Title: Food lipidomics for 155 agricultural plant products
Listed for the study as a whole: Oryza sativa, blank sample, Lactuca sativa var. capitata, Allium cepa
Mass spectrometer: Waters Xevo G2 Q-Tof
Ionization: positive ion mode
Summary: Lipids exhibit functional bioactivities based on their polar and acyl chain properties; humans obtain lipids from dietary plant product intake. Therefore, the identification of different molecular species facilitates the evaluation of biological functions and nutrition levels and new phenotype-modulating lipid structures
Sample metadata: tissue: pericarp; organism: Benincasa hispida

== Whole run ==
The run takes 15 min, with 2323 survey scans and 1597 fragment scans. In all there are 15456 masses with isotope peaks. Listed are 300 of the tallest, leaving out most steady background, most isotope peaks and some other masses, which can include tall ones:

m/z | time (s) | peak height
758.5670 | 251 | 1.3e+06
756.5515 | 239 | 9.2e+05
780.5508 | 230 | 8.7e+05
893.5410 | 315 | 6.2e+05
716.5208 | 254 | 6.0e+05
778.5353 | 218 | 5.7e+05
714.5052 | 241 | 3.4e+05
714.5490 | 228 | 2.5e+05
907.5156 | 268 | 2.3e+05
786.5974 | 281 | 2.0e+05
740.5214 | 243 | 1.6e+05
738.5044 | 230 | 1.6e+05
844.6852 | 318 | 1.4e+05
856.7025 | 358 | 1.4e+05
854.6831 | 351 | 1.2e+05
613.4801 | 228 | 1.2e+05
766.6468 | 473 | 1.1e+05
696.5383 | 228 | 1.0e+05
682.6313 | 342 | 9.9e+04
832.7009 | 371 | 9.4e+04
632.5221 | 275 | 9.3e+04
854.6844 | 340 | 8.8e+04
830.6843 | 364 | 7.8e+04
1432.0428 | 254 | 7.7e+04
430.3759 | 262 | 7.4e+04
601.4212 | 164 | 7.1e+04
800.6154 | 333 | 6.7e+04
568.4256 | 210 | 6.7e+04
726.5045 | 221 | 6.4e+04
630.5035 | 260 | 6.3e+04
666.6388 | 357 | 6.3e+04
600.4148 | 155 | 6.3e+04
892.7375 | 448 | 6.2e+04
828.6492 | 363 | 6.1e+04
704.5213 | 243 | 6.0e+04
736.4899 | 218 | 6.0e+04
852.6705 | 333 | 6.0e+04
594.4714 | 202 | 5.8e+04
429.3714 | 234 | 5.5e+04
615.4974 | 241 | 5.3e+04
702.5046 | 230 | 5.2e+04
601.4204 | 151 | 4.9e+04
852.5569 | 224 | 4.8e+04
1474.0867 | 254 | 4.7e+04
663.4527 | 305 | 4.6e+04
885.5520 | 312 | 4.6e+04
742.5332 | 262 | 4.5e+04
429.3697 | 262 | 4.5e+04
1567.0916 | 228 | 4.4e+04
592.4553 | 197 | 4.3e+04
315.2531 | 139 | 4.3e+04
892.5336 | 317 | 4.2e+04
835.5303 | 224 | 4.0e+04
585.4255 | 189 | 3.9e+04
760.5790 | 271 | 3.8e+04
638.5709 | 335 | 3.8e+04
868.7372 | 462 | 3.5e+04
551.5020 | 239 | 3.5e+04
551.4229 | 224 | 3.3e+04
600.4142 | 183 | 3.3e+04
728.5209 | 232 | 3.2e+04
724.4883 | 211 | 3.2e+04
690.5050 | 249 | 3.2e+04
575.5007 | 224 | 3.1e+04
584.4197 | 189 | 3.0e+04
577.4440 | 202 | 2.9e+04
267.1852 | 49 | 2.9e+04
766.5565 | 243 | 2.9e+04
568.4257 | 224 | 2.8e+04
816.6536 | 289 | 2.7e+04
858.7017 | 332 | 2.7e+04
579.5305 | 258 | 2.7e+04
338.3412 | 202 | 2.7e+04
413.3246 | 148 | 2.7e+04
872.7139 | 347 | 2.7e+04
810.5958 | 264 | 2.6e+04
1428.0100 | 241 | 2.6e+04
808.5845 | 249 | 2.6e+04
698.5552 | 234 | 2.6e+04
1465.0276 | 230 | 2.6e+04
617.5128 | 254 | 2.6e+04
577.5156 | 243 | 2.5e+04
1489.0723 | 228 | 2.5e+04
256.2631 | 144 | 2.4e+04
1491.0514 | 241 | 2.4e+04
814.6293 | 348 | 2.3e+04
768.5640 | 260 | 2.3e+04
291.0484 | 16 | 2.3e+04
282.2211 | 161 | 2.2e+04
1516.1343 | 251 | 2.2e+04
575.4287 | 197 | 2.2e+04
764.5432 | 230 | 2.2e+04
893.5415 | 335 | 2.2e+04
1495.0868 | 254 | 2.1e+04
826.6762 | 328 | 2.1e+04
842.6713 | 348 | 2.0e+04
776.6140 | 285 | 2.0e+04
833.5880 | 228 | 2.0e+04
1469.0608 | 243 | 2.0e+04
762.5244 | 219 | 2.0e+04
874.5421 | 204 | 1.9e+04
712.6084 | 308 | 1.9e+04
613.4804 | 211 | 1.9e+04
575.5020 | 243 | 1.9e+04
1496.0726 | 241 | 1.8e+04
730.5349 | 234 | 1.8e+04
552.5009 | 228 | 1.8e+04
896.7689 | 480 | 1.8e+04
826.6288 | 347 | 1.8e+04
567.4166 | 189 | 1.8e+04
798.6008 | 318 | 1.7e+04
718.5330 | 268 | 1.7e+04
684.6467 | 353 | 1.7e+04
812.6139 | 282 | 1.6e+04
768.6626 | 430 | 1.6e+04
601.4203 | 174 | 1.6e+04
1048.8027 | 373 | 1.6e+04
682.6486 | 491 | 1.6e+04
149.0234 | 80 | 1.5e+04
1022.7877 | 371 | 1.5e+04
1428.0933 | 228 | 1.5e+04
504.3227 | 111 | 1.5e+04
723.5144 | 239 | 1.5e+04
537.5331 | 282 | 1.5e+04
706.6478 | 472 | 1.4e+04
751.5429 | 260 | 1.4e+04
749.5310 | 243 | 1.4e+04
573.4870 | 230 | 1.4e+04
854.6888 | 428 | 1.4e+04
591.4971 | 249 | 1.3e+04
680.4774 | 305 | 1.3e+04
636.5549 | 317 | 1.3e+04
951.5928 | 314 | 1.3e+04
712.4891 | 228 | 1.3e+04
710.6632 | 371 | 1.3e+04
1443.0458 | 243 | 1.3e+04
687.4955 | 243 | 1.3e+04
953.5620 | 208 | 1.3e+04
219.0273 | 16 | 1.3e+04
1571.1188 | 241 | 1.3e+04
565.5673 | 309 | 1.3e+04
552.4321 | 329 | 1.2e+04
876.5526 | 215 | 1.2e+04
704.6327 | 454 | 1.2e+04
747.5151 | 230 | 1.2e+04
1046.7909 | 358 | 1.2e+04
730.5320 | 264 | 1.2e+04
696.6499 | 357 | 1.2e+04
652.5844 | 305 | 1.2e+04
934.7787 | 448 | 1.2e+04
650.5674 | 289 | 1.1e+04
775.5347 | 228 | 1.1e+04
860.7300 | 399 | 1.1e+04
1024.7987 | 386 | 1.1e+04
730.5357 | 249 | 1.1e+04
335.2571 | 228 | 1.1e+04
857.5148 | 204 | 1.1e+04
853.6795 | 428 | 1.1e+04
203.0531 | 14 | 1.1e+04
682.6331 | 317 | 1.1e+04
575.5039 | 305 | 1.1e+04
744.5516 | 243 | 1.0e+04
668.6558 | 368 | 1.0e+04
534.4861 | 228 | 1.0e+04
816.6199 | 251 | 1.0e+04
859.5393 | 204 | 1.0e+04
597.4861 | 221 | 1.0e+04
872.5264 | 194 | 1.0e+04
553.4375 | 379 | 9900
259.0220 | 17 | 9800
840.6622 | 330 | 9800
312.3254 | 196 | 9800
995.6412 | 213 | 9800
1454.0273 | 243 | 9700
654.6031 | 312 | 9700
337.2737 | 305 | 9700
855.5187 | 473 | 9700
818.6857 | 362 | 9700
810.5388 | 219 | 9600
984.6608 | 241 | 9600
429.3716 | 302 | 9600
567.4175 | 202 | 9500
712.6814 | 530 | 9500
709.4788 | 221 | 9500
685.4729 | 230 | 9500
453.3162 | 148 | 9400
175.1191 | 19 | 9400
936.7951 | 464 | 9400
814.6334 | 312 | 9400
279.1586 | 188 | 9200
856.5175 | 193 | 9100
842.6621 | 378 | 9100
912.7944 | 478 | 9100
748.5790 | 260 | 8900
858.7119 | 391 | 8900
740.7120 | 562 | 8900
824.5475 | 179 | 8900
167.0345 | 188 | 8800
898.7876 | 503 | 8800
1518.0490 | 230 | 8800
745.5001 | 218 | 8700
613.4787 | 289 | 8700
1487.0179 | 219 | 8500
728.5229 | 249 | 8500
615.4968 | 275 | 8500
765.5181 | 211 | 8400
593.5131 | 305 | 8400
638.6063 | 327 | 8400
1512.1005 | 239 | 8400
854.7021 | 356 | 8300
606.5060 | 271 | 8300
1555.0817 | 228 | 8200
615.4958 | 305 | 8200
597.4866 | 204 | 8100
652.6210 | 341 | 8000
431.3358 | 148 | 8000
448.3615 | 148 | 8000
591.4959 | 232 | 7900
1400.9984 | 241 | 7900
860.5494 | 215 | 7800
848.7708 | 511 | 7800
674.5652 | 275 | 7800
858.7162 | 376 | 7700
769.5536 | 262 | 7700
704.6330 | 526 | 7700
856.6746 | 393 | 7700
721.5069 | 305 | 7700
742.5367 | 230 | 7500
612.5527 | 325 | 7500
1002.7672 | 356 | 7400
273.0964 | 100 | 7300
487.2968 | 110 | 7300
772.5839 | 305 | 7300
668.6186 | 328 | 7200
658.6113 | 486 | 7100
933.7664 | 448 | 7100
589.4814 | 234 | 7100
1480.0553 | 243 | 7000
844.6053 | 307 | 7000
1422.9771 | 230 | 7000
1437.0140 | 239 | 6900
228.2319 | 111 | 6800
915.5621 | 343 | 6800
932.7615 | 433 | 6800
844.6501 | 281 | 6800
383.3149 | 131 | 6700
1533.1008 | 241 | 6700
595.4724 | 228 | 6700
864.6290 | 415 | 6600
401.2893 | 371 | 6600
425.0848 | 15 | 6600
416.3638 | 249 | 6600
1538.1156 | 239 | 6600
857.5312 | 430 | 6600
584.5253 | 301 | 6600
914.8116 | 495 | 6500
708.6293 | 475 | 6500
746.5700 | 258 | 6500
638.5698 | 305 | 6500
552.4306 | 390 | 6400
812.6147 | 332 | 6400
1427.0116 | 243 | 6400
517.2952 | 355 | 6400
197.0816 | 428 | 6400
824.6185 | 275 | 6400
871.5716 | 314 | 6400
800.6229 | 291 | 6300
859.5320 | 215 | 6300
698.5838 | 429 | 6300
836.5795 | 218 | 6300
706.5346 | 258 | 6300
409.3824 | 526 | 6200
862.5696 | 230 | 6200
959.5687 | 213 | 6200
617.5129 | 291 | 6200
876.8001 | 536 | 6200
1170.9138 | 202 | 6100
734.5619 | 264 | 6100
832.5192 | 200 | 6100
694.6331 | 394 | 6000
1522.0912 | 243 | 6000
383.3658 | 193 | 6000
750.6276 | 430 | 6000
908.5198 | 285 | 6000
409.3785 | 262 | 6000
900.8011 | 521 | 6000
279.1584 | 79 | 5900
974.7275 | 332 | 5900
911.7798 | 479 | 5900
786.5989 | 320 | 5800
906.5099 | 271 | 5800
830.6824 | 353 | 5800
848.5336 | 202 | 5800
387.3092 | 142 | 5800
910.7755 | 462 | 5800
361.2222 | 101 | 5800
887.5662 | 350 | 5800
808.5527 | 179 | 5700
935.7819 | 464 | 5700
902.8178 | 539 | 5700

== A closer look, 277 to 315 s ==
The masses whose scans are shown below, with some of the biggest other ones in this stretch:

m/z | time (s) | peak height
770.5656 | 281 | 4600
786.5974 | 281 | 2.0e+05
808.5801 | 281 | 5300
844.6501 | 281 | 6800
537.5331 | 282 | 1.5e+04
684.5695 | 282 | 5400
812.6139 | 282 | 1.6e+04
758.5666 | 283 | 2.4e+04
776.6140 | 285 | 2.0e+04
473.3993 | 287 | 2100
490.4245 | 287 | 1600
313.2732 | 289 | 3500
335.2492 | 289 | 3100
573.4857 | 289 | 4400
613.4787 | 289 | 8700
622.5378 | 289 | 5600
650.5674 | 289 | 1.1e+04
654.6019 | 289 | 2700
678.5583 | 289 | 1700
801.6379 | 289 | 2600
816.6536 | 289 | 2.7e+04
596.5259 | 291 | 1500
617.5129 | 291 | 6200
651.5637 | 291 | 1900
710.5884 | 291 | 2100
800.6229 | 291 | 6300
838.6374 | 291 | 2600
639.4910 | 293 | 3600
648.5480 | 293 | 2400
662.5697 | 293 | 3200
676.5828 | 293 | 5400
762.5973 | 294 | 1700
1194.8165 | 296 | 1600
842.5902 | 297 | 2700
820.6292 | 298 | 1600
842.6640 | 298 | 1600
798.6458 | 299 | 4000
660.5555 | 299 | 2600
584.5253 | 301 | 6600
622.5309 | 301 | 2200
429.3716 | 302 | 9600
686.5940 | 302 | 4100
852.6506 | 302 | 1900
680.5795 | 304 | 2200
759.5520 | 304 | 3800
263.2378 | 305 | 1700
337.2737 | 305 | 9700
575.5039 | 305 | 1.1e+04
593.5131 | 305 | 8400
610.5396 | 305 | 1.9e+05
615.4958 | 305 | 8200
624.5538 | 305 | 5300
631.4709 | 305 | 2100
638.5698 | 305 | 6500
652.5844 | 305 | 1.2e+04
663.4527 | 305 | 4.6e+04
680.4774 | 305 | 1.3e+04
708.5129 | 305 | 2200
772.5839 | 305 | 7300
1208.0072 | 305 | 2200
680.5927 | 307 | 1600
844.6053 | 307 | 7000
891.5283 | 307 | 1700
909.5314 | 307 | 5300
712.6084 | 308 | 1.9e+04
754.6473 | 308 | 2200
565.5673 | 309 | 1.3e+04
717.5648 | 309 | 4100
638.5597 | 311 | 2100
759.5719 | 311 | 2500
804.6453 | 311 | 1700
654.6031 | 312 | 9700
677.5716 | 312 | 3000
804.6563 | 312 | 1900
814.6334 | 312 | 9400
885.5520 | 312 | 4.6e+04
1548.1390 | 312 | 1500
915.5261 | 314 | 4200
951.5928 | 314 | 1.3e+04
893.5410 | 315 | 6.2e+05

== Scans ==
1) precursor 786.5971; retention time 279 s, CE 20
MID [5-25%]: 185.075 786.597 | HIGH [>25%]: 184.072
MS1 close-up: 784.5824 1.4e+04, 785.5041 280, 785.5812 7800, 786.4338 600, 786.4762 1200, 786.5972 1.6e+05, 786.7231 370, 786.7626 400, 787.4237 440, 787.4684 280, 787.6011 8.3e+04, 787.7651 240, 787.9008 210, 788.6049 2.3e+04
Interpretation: Composition C44H85NO8P+; not identified further. Likely class: Glycerophospholipids. A better scan would help confirm this.
Peak assignments:
  m/z 184.072 C5H15NO4P+
  m/z 786.597 precursor

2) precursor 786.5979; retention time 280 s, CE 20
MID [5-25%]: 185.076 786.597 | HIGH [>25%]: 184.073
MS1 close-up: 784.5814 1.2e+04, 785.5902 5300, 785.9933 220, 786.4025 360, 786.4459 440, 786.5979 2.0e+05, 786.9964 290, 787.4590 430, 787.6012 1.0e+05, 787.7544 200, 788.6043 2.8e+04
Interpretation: Composition C44H85NO8P+; not identified further. Likely class: Glycerophospholipids. A better scan would help confirm this.
Peak assignments:
  m/z 184.073 C5H15NO4P+
  m/z 786.597 precursor

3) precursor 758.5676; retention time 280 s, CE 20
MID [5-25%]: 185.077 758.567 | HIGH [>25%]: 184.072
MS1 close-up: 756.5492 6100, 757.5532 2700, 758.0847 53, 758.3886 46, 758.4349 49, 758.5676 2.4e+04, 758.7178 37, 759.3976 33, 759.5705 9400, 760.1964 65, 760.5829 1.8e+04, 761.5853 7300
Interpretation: Probably PC 34:2, C42H80NO8P, as [M+H]+.
Peak assignments:
  m/z 184.072 C5H15NO4P+
  m/z 758.567 precursor

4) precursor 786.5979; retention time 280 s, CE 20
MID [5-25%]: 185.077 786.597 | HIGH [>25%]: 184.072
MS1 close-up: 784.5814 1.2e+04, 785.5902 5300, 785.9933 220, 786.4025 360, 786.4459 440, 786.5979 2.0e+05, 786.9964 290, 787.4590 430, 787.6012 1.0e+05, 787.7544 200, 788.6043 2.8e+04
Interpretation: Tentative composition C44H85NO8P+.
Peak assignments:
  m/z 184.072 C5H15NO4P+
  m/z 786.597 precursor

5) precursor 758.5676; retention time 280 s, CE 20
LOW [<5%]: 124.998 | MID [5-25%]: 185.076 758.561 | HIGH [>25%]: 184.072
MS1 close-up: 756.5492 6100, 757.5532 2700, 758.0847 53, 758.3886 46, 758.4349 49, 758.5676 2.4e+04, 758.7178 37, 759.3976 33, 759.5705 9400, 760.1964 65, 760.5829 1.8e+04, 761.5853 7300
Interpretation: Tentatively the lipid PC 34:2 (C42H80NO8P, [M+H]+).
Peak assignments:
  m/z 184.072 C5H15NO4P+
  m/z 758.561 precursor

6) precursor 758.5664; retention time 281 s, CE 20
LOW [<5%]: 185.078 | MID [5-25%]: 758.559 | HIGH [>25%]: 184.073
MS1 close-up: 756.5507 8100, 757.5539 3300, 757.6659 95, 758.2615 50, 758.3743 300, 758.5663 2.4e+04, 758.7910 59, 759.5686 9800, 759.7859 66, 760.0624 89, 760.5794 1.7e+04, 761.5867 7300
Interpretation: Tentatively the lipid PC 34:2 (C42H80NO8P, [M+H]+).
Peak assignments:
  m/z 184.073 C5H15NO4P+

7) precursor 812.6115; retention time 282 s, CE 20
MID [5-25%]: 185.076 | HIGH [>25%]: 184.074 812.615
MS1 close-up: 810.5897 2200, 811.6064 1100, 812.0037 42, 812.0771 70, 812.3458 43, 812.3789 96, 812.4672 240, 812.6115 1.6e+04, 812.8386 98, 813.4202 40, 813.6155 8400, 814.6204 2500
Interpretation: [M+H]+ of PC 38:3, C46H86NO8P.

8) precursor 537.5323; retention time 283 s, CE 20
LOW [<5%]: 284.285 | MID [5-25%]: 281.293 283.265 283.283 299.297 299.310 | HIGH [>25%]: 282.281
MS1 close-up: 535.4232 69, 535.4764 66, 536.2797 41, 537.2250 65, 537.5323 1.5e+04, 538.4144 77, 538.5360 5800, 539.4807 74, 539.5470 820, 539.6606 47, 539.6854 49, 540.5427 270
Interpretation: Tentatively N-[2-(hexadecanoylamino)ethyl]hexadecanamide, CCCCCCCCCCCCCCCC(=O)NCCNC(=O)CCCCCCCCCCCCCCC or a related isomer (C34H68N2O2, [M+H]+). Likely class: Fatty Acyls.
Peak assignments:
  m/z 281.293 C18H37N2+
  m/z 282.281 C18H36NO+
  m/z 283.265 C18H35O2+
  m/z 299.297 C19H39O2+

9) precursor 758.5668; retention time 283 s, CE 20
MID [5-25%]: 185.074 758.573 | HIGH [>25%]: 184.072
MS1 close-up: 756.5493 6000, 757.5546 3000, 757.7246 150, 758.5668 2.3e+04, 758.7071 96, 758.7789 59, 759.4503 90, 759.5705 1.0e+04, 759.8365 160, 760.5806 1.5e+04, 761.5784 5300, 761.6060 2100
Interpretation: Probably PC 34:2, C42H80NO8P, as [M+H]+.
Peak assignments:
  m/z 184.072 C5H15NO4P+
  m/z 758.573 precursor

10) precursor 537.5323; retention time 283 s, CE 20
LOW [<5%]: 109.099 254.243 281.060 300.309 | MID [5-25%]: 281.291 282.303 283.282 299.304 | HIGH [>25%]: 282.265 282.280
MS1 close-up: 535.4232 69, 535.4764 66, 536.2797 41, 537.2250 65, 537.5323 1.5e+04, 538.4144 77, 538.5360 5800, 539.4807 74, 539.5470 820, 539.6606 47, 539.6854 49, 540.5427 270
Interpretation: Tentatively N-[2-(hexadecanoylamino)ethyl]hexadecanamide, CCCCCCCCCCCCCCCC(=O)NCCNC(=O)CCCCCCCCCCCCCCC or a related isomer (C34H68N2O2, [M+H]+). Likely class: Fatty Acyls.
Peak assignments:
  m/z 282.280 C18H36NO+
  m/z 299.304 C18H39N2O+

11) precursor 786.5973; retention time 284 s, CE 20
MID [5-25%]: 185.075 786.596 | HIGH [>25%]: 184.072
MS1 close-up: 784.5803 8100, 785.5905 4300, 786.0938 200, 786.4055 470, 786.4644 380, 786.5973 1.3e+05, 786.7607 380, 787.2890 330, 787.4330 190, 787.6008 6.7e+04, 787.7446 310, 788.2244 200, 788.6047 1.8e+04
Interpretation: Tentative composition C44H85NO8P+. Likely class: Glycerophospholipids.
Peak assignments:
  m/z 184.072 C5H15NO4P+
  m/z 786.596 precursor

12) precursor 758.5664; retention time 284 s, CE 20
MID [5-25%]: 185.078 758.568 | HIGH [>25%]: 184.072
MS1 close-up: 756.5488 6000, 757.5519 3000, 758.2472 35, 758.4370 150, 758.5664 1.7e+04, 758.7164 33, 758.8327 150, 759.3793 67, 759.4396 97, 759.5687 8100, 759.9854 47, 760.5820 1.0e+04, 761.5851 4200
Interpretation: Probably PC 34:2, C42H80NO8P, as [M+H]+.
Peak assignments:
  m/z 184.072 C5H15NO4P+
  m/z 758.568 precursor

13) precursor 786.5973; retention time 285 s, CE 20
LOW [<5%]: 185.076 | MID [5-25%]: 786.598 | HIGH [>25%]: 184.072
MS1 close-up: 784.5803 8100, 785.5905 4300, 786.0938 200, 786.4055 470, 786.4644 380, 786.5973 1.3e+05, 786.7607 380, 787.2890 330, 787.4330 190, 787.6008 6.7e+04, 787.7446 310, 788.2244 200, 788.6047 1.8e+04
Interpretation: Composition C44H85NO8P+; not identified further. Likely class: Glycerophospholipids. A better scan would help confirm this.
Peak assignments:
  m/z 184.072 C5H15NO4P+
  m/z 786.598 precursor

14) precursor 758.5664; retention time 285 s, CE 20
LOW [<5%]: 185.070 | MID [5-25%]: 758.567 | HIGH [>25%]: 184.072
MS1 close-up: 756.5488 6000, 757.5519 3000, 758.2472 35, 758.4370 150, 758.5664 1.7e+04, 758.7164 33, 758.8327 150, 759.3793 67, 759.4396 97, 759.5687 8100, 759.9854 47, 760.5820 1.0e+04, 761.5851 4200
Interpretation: Tentatively the lipid PC 34:2 (C42H80NO8P, [M+H]+).
Peak assignments:
  m/z 184.072 C5H15NO4P+
  m/z 758.567 precursor

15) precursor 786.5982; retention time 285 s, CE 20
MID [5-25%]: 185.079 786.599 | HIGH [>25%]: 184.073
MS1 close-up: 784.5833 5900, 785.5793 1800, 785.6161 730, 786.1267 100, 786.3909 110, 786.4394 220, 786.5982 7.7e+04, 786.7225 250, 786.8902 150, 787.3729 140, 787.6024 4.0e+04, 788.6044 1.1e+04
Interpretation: Composition C44H85NO8P+; not identified further. Likely class: Glycerophospholipids. A better scan would help confirm this.
Peak assignments:
  m/z 184.073 C5H15NO4P+
  m/z 786.599 precursor

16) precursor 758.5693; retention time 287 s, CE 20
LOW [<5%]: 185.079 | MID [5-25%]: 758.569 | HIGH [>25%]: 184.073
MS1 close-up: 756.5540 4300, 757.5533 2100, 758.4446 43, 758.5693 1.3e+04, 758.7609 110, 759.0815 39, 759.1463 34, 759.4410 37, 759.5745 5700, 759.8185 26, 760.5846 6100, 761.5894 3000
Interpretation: Likely formula C42H80NO8P ([M+H]+, ion C42H81NO8P+). Likely class: Glycerophospholipids.
Peak assignments:
  m/z 184.073 C5H15NO4P+
  m/z 758.569 precursor

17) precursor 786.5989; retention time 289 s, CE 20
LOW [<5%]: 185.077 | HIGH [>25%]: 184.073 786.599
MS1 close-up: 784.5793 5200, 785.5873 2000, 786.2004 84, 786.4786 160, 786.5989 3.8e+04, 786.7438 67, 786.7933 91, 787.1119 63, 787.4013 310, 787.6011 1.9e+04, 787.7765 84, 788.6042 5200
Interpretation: Composition C44H85NO8P+; not identified further. Likely class: Glycerophospholipids. A better scan would help confirm this.
Peak assignments:
  m/z 184.073 C5H15NO4P+
  m/z 786.599 precursor

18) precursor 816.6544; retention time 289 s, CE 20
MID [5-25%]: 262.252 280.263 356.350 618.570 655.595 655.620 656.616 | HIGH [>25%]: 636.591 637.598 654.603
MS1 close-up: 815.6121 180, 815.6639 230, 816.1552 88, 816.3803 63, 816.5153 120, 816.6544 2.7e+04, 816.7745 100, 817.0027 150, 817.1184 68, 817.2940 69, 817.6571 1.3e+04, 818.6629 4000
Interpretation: Tentatively the lipid HexCer 40:1;O4 (C46H89NO10, [M+H]+).
Peak assignments:
  m/z 262.252 C18H32N+
  m/z 280.263 C18H34NO+
  m/z 356.350 C22H46NO2+
  m/z 618.570 C36H76NO6+
  m/z 636.591 C40H78NO4+
  m/z 637.598 C44H77O2+
  m/z 654.603 C40H80NO5+
  m/z 655.595 C40H79O6+
  m/z 655.620 C41H83O5+
  m/z 656.616 C40H82NO5+

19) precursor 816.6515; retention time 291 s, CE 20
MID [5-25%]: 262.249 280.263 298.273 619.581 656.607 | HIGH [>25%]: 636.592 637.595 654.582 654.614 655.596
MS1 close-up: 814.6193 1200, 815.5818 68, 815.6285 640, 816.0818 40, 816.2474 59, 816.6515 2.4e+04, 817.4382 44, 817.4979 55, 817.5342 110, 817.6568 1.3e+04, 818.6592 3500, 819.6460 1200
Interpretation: Likely formula C46H89NO10 ([M+H]+, ion C46H90NO10+). Likely class: Sphingolipids.
Peak assignments:
  m/z 280.263 C18H34NO+
  m/z 298.273 C18H36NO2+
  m/z 619.581 C44H75O+
  m/z 636.592 C40H78NO4+
  m/z 654.582 C43H76NO3+
  m/z 654.614 C44H80NO2+
  m/z 655.596 C44H79O3+

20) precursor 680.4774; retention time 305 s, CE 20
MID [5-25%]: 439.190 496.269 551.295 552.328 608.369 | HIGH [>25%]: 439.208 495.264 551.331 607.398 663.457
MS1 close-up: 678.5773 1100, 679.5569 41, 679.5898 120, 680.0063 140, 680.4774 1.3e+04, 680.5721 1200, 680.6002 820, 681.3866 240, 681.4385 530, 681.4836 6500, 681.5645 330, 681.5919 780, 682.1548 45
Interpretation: Tentative composition C42H67NO4P+. Likely class: Organic phosphoric acids and derivatives.
Peak assignments:
  m/z 439.208 C26H32O4P+
  m/z 495.264 C30H40O4P+
  m/z 551.331 C34H48O4P+
  m/z 552.328 C33H47NO4P+
  m/z 663.457 C42H64O4P+

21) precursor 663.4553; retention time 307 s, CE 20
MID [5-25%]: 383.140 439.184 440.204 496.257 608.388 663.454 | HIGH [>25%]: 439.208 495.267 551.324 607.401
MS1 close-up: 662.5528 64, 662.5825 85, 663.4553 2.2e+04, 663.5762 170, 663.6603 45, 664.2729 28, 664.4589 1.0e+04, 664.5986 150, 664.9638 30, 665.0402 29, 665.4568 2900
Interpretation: [M+H]+ of C42H63O4P; best candidate, uncertain: Tris(2,4-di-tert-butylphenyl)phosphate, CC(C)(C)c1ccc(OP(=O)(Oc2ccc(C(C)(C)C)cc2C(C)(C)C)Oc2ccc(C(C)(C)C)cc2C(C)(C)C)c(C(C)(C)C)c1. Likely class: Organic phosphoric acids and derivatives.
Possible structures for C42H63O4P [M+H]+ (probability):
  Tris(2,4-di-tert-butylphenyl)phosphate, CC(C)(C)c1ccc(OP(=O)(Oc2ccc(C(C)(C)C)cc2C(C)(C)C)Oc2ccc(C(C)(C)C)cc2C(C)(C)C)c(C(C)(C)C)c1 0.68
  other 0.32
Peak assignments:
  m/z 383.140 C22H24O4P+
  m/z 439.208 C26H32O4P+
  m/z 495.267 C30H40O4P+
  m/z 551.324 C34H48O4P+
  m/z 663.454 precursor

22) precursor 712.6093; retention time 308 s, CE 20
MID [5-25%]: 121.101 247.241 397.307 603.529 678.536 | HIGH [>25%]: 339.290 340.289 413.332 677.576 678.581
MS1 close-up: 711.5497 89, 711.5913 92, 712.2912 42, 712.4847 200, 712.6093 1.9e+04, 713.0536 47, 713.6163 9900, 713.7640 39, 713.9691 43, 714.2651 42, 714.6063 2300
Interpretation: Tentative composition C42H82NO7+.
Peak assignments:
  m/z 121.101 C9H13+
  m/z 247.241 C18H31+
  m/z 339.290 C21H39O3+
  m/z 603.529 C39H71O4+
  m/z 677.576 C42H77O6+

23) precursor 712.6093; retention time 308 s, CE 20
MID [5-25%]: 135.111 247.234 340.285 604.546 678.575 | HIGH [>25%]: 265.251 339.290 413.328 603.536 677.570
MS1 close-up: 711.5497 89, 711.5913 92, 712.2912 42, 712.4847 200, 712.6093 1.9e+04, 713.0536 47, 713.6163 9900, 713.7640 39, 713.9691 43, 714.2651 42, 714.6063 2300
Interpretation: Tentative composition C42H82NO7+.
Peak assignments:
  m/z 265.251 C18H33O+
  m/z 339.290 C21H39O3+
  m/z 340.285 C20H38NO3+
  m/z 413.328 C24H45O5+
  m/z 603.536 C39H71O4+
  m/z 604.546 C35H74NO6+
  m/z 677.570 C42H77O6+

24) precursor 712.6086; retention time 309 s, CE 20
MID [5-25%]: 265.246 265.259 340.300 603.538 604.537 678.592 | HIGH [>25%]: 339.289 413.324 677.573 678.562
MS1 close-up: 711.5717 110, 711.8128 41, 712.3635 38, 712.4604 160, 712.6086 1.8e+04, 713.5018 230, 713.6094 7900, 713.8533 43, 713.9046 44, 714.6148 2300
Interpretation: Tentative composition C42H82NO7+. Likely class: Glycerolipids. A better scan would help confirm this.
Peak assignments:
  m/z 339.289 C21H39O3+
  m/z 340.300 C24H38N+
  m/z 413.324 C24H45O5+
  m/z 603.538 C39H71O4+
  m/z 677.573 C42H77O6+
  m/z 678.562 C41H76NO6+

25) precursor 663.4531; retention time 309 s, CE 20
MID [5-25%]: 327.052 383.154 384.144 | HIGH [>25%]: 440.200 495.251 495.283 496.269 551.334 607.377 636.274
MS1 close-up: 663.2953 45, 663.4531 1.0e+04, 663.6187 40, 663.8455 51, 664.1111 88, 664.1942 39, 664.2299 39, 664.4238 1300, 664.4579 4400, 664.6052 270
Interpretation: Tentative composition C42H64O4P+. A better scan would help confirm this. Some main peaks are unassigned, so the spectrum may be mixed.

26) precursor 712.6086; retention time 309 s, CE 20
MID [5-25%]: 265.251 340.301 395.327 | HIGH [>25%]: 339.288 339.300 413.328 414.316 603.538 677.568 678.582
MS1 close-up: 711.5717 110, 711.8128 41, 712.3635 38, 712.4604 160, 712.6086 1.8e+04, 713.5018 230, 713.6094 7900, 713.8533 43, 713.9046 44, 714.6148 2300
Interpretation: Tentative composition C42H82NO7+.
Peak assignments:
  m/z 265.251 C18H33O+
  m/z 339.288 C21H39O3+
  m/z 340.301 C24H38N+
  m/z 413.328 C24H45O5+
  m/z 603.538 C39H71O4+
  m/z 677.568 C42H77O6+

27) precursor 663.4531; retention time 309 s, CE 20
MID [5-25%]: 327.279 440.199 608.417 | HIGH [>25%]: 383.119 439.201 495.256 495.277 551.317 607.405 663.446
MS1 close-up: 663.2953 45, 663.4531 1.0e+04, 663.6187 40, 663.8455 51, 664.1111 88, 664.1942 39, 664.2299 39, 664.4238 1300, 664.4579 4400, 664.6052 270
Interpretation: Tentative composition C42H64O4P+. A better scan would help confirm this.

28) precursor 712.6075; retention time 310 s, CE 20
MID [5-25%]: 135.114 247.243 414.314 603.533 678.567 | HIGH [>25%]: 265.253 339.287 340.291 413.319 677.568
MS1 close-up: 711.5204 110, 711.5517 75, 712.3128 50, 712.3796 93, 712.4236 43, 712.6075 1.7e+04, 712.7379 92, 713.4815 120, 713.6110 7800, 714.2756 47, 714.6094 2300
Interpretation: Tentative composition C42H82NO7+.
Peak assignments:
  m/z 247.243 C18H31+
  m/z 265.253 C18H33O+
  m/z 339.287 C21H39O3+
  m/z 603.533 C39H71O4+
  m/z 677.568 C42H77O6+
  m/z 678.567 C41H76NO6+

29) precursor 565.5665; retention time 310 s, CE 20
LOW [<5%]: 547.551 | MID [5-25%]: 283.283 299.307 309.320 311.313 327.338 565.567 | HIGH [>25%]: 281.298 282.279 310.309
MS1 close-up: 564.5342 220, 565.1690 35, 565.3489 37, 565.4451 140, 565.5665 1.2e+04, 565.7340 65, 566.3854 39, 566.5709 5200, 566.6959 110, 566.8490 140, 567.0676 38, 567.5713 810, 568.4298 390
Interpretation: Likely N-[2-(hexadecanoylamino)ethyl]octadecanamide, CCCCCCCCCCCCCCCCCC(=O)NCCNC(=O)CCCCCCCCCCCCCCC or a close isomer (C36H72N2O2, [M+H]+). Likely class: Fatty Acyls.
Peak assignments:
  m/z 281.298 C18H37N2+
  m/z 282.279 C18H36NO+
  m/z 299.307 C18H39N2O+
  m/z 310.309 C20H40NO+
  m/z 327.338 C20H43N2O+
  m/z 565.567 precursor

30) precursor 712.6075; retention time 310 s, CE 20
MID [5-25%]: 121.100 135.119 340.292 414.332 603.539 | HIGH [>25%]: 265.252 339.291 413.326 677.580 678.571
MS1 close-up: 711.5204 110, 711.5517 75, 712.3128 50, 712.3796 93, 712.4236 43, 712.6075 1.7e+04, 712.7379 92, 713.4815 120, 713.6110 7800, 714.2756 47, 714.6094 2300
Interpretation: Tentative composition C42H82NO7+. A better scan would help confirm this.
Peak assignments:
  m/z 121.100 C9H13+
  m/z 265.252 C18H33O+
  m/z 339.291 C21H39O3+
  m/z 413.326 C24H45O5+
  m/z 603.539 C39H71O4+
  m/z 678.571 C41H76NO6+

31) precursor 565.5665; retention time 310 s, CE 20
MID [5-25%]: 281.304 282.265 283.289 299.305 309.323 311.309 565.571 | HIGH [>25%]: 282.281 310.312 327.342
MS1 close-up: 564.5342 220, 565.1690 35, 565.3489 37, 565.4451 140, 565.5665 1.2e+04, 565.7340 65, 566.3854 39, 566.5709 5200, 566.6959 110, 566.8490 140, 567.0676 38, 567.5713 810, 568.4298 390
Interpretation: Likely N-[2-(hexadecanoylamino)ethyl]octadecanamide, CCCCCCCCCCCCCCCCCC(=O)NCCNC(=O)CCCCCCCCCCCCCCC or a close isomer (C36H72N2O2, [M+H]+).
Peak assignments:
  m/z 282.281 C18H36NO+
  m/z 299.305 C18H39N2O+
  m/z 310.312 C20H40NO+
  m/z 311.309 C19H39N2O+
  m/z 565.571 precursor

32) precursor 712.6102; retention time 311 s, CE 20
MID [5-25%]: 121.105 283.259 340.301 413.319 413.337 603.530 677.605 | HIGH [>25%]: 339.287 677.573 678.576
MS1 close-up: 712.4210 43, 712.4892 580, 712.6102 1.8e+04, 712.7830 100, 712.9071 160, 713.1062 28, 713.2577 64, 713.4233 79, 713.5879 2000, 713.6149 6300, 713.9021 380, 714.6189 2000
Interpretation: Tentative composition C42H82NO7+.
Peak assignments:
  m/z 339.287 C21H39O3+
  m/z 340.301 C24H38N+
  m/z 603.530 C39H71O4+
  m/z 677.573 C42H77O6+

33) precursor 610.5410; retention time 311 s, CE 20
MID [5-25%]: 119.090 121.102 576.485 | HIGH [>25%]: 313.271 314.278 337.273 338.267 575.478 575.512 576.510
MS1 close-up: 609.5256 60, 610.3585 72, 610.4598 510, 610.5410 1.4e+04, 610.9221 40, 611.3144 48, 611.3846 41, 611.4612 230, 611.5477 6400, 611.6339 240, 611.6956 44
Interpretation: Composition C37H72NO5+; not identified further.

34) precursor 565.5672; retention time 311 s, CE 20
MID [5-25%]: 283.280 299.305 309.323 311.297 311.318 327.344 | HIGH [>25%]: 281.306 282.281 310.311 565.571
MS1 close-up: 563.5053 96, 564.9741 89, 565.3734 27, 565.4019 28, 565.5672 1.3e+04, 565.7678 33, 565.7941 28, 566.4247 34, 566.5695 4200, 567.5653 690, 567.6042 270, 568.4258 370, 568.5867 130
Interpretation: Tentatively N-[2-(hexadecanoylamino)ethyl]octadecanamide, CCCCCCCCCCCCCCCCCC(=O)NCCNC(=O)CCCCCCCCCCCCCCC or a related isomer (C36H72N2O2, [M+H]+). A better scan would help confirm this.
Peak assignments:
  m/z 282.281 C18H36NO+
  m/z 299.305 C18H39N2O+
  m/z 310.311 C20H40NO+
  m/z 311.297 C20H39O2+
  m/z 565.571 precursor

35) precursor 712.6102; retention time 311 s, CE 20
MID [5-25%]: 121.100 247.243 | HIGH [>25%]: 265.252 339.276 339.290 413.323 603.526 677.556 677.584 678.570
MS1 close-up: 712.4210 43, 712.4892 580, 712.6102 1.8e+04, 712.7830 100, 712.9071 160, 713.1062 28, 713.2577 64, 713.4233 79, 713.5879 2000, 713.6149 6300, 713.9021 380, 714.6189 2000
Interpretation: Tentative composition C42H82NO7+.
Peak assignments:
  m/z 121.100 C9H13+
  m/z 247.243 C18H31+
  m/z 265.252 C18H33O+
  m/z 339.290 C21H39O3+
  m/z 413.323 C24H45O5+
  m/z 603.526 C35H71O7+
  m/z 678.570 C41H76NO6+

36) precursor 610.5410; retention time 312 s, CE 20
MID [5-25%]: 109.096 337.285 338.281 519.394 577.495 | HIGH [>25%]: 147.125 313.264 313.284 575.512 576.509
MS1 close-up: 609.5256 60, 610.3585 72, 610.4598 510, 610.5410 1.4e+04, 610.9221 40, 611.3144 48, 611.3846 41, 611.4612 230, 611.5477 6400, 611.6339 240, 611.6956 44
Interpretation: Tentative composition C37H72NO5+.

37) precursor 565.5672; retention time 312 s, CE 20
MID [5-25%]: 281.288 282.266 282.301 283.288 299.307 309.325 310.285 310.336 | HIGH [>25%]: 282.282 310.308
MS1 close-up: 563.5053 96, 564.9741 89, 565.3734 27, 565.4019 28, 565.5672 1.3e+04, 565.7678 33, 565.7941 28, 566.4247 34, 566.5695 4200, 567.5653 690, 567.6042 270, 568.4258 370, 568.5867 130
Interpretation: Tentatively N-[2-(hexadecanoylamino)ethyl]octadecanamide, CCCCCCCCCCCCCCCCCC(=O)NCCNC(=O)CCCCCCCCCCCCCCC or a related isomer (C36H72N2O2, [M+H]+). A better scan would help confirm this.
Peak assignments:
  m/z 282.282 C18H36NO+
  m/z 299.307 C18H39N2O+
  m/z 309.325 C20H41N2+
  m/z 310.308 C20H40NO+

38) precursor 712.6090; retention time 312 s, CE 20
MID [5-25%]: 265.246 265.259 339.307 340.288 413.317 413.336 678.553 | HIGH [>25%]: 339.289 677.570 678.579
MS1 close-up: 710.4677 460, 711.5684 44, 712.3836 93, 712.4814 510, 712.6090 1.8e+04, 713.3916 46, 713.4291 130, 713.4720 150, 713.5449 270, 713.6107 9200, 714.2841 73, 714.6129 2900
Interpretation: Tentative composition C42H82NO7+.
Peak assignments:
  m/z 339.289 C21H39O3+
  m/z 339.307 C25H39+
  m/z 340.288 C20H38NO3+
  m/z 677.570 C42H77O6+

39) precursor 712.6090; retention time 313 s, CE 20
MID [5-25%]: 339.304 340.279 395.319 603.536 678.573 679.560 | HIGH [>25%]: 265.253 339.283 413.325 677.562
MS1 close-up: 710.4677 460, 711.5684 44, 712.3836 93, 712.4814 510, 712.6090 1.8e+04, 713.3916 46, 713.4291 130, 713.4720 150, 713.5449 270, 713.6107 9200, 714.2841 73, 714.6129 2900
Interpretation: Tentative composition C42H82NO7+. A better scan would help confirm this.

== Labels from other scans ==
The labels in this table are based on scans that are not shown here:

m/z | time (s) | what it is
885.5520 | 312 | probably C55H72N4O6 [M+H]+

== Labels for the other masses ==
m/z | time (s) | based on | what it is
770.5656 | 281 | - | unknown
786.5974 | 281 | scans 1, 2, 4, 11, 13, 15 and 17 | probably C44H85NO8P+
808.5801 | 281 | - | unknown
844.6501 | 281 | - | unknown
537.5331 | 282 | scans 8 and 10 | tentatively N-[2-(hexadecanoylamino)ethyl]hexadecanamide or an isomer, C34H68N2O2 [M+H]+, usually a lab contaminant
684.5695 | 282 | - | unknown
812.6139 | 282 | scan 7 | PC 38:3, C46H86NO8P [M+H]+
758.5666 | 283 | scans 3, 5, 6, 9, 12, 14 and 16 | likely PC 34:2, C42H80NO8P [M+H]+
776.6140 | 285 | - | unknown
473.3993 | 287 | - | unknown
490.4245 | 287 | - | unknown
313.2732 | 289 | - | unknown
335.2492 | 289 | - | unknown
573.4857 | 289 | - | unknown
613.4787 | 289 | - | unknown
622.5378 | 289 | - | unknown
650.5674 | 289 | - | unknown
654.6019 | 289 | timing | probably an in-source fragment of the molecule that gives 816.6536 (tentatively HexCer 40:1;O4)
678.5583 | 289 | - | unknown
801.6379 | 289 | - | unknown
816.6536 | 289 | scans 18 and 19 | tentatively HexCer 40:1;O4, C46H89NO10 [M+H]+
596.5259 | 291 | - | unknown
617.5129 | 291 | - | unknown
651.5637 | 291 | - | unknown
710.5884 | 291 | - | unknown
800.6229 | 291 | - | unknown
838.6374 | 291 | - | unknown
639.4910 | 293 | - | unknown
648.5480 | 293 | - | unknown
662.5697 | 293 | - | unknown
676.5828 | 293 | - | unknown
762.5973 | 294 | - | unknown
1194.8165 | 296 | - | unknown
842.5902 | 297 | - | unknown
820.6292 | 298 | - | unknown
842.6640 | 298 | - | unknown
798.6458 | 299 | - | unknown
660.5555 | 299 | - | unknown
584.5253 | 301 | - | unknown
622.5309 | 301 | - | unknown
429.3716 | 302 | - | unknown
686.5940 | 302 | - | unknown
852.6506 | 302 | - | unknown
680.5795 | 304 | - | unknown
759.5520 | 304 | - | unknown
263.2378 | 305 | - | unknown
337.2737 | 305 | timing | probably an in-source fragment of the molecule that gives 610.5396 (C37H68O5)
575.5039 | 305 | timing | probably [M+H-H2O]+ of the molecule that gives 610.5396 (C37H68O5)
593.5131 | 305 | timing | probably [M+H]+ of the molecule that gives 610.5396 (C37H68O5)
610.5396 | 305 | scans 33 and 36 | probably C37H72NO5+, which with 593.5131, 615.4958, 631.4709, 575.5039, 1208.0072 and 337.2737 fits [M+NH4]+ of C37H68O5
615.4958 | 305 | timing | probably [M+Na]+ of the molecule that gives 610.5396 (C37H68O5)
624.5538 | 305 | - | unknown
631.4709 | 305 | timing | probably [M+K]+ of the molecule that gives 610.5396 (C37H68O5)
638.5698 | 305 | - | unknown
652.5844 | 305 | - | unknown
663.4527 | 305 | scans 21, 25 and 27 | tentatively Tris(2,4-di-tert-butylphenyl)phosphate, C42H63O4P [M+H]+, usually a lab contaminant
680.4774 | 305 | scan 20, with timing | probably [M+NH4]+ of the molecule that gives 663.4527 (tentatively Tris(2,4-di-tert-butylphenyl)phosphate), usually a lab contaminant
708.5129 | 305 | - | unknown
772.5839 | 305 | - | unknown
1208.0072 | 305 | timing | probably [2M+Na]+ of the molecule that gives 610.5396 (C37H68O5)
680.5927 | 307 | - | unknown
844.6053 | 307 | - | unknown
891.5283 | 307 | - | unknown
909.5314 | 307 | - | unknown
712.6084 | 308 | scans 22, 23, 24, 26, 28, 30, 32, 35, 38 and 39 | tentatively C42H82NO7+
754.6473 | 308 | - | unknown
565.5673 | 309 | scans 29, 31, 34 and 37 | likely N-[2-(hexadecanoylamino)ethyl]octadecanamide or an isomer, C36H72N2O2 [M+H]+, usually a lab contaminant
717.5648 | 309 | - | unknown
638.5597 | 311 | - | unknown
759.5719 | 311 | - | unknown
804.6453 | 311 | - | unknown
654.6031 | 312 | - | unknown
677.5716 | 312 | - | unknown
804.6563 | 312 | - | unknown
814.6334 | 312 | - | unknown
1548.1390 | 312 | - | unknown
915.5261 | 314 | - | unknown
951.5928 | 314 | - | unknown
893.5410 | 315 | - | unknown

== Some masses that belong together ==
- At 289 s, 2 masses probably come from one molecule, tentatively HexCer 40:1;O4 (C46H89NO10): 816.6536 [M+H]+ and 654.6019 fragment.
- At 305 s, 2 masses probably come from one molecule, tentatively Tris(2,4-di-tert-butylphenyl)phosphate (C42H63O4P), usually a lab contaminant: 663.4527 [M+H]+ and 680.4774 [M+NH4]+.
- At 305 s, 7 masses probably come from one molecule, C37H68O5: 610.5396 [M+NH4]+, 593.5131 [M+H]+, 615.4958 [M+Na]+, 631.4709 [M+K]+, 575.5039 [M+H-H2O]+, 1208.0072 [2M+Na]+ and 337.2737 fragment.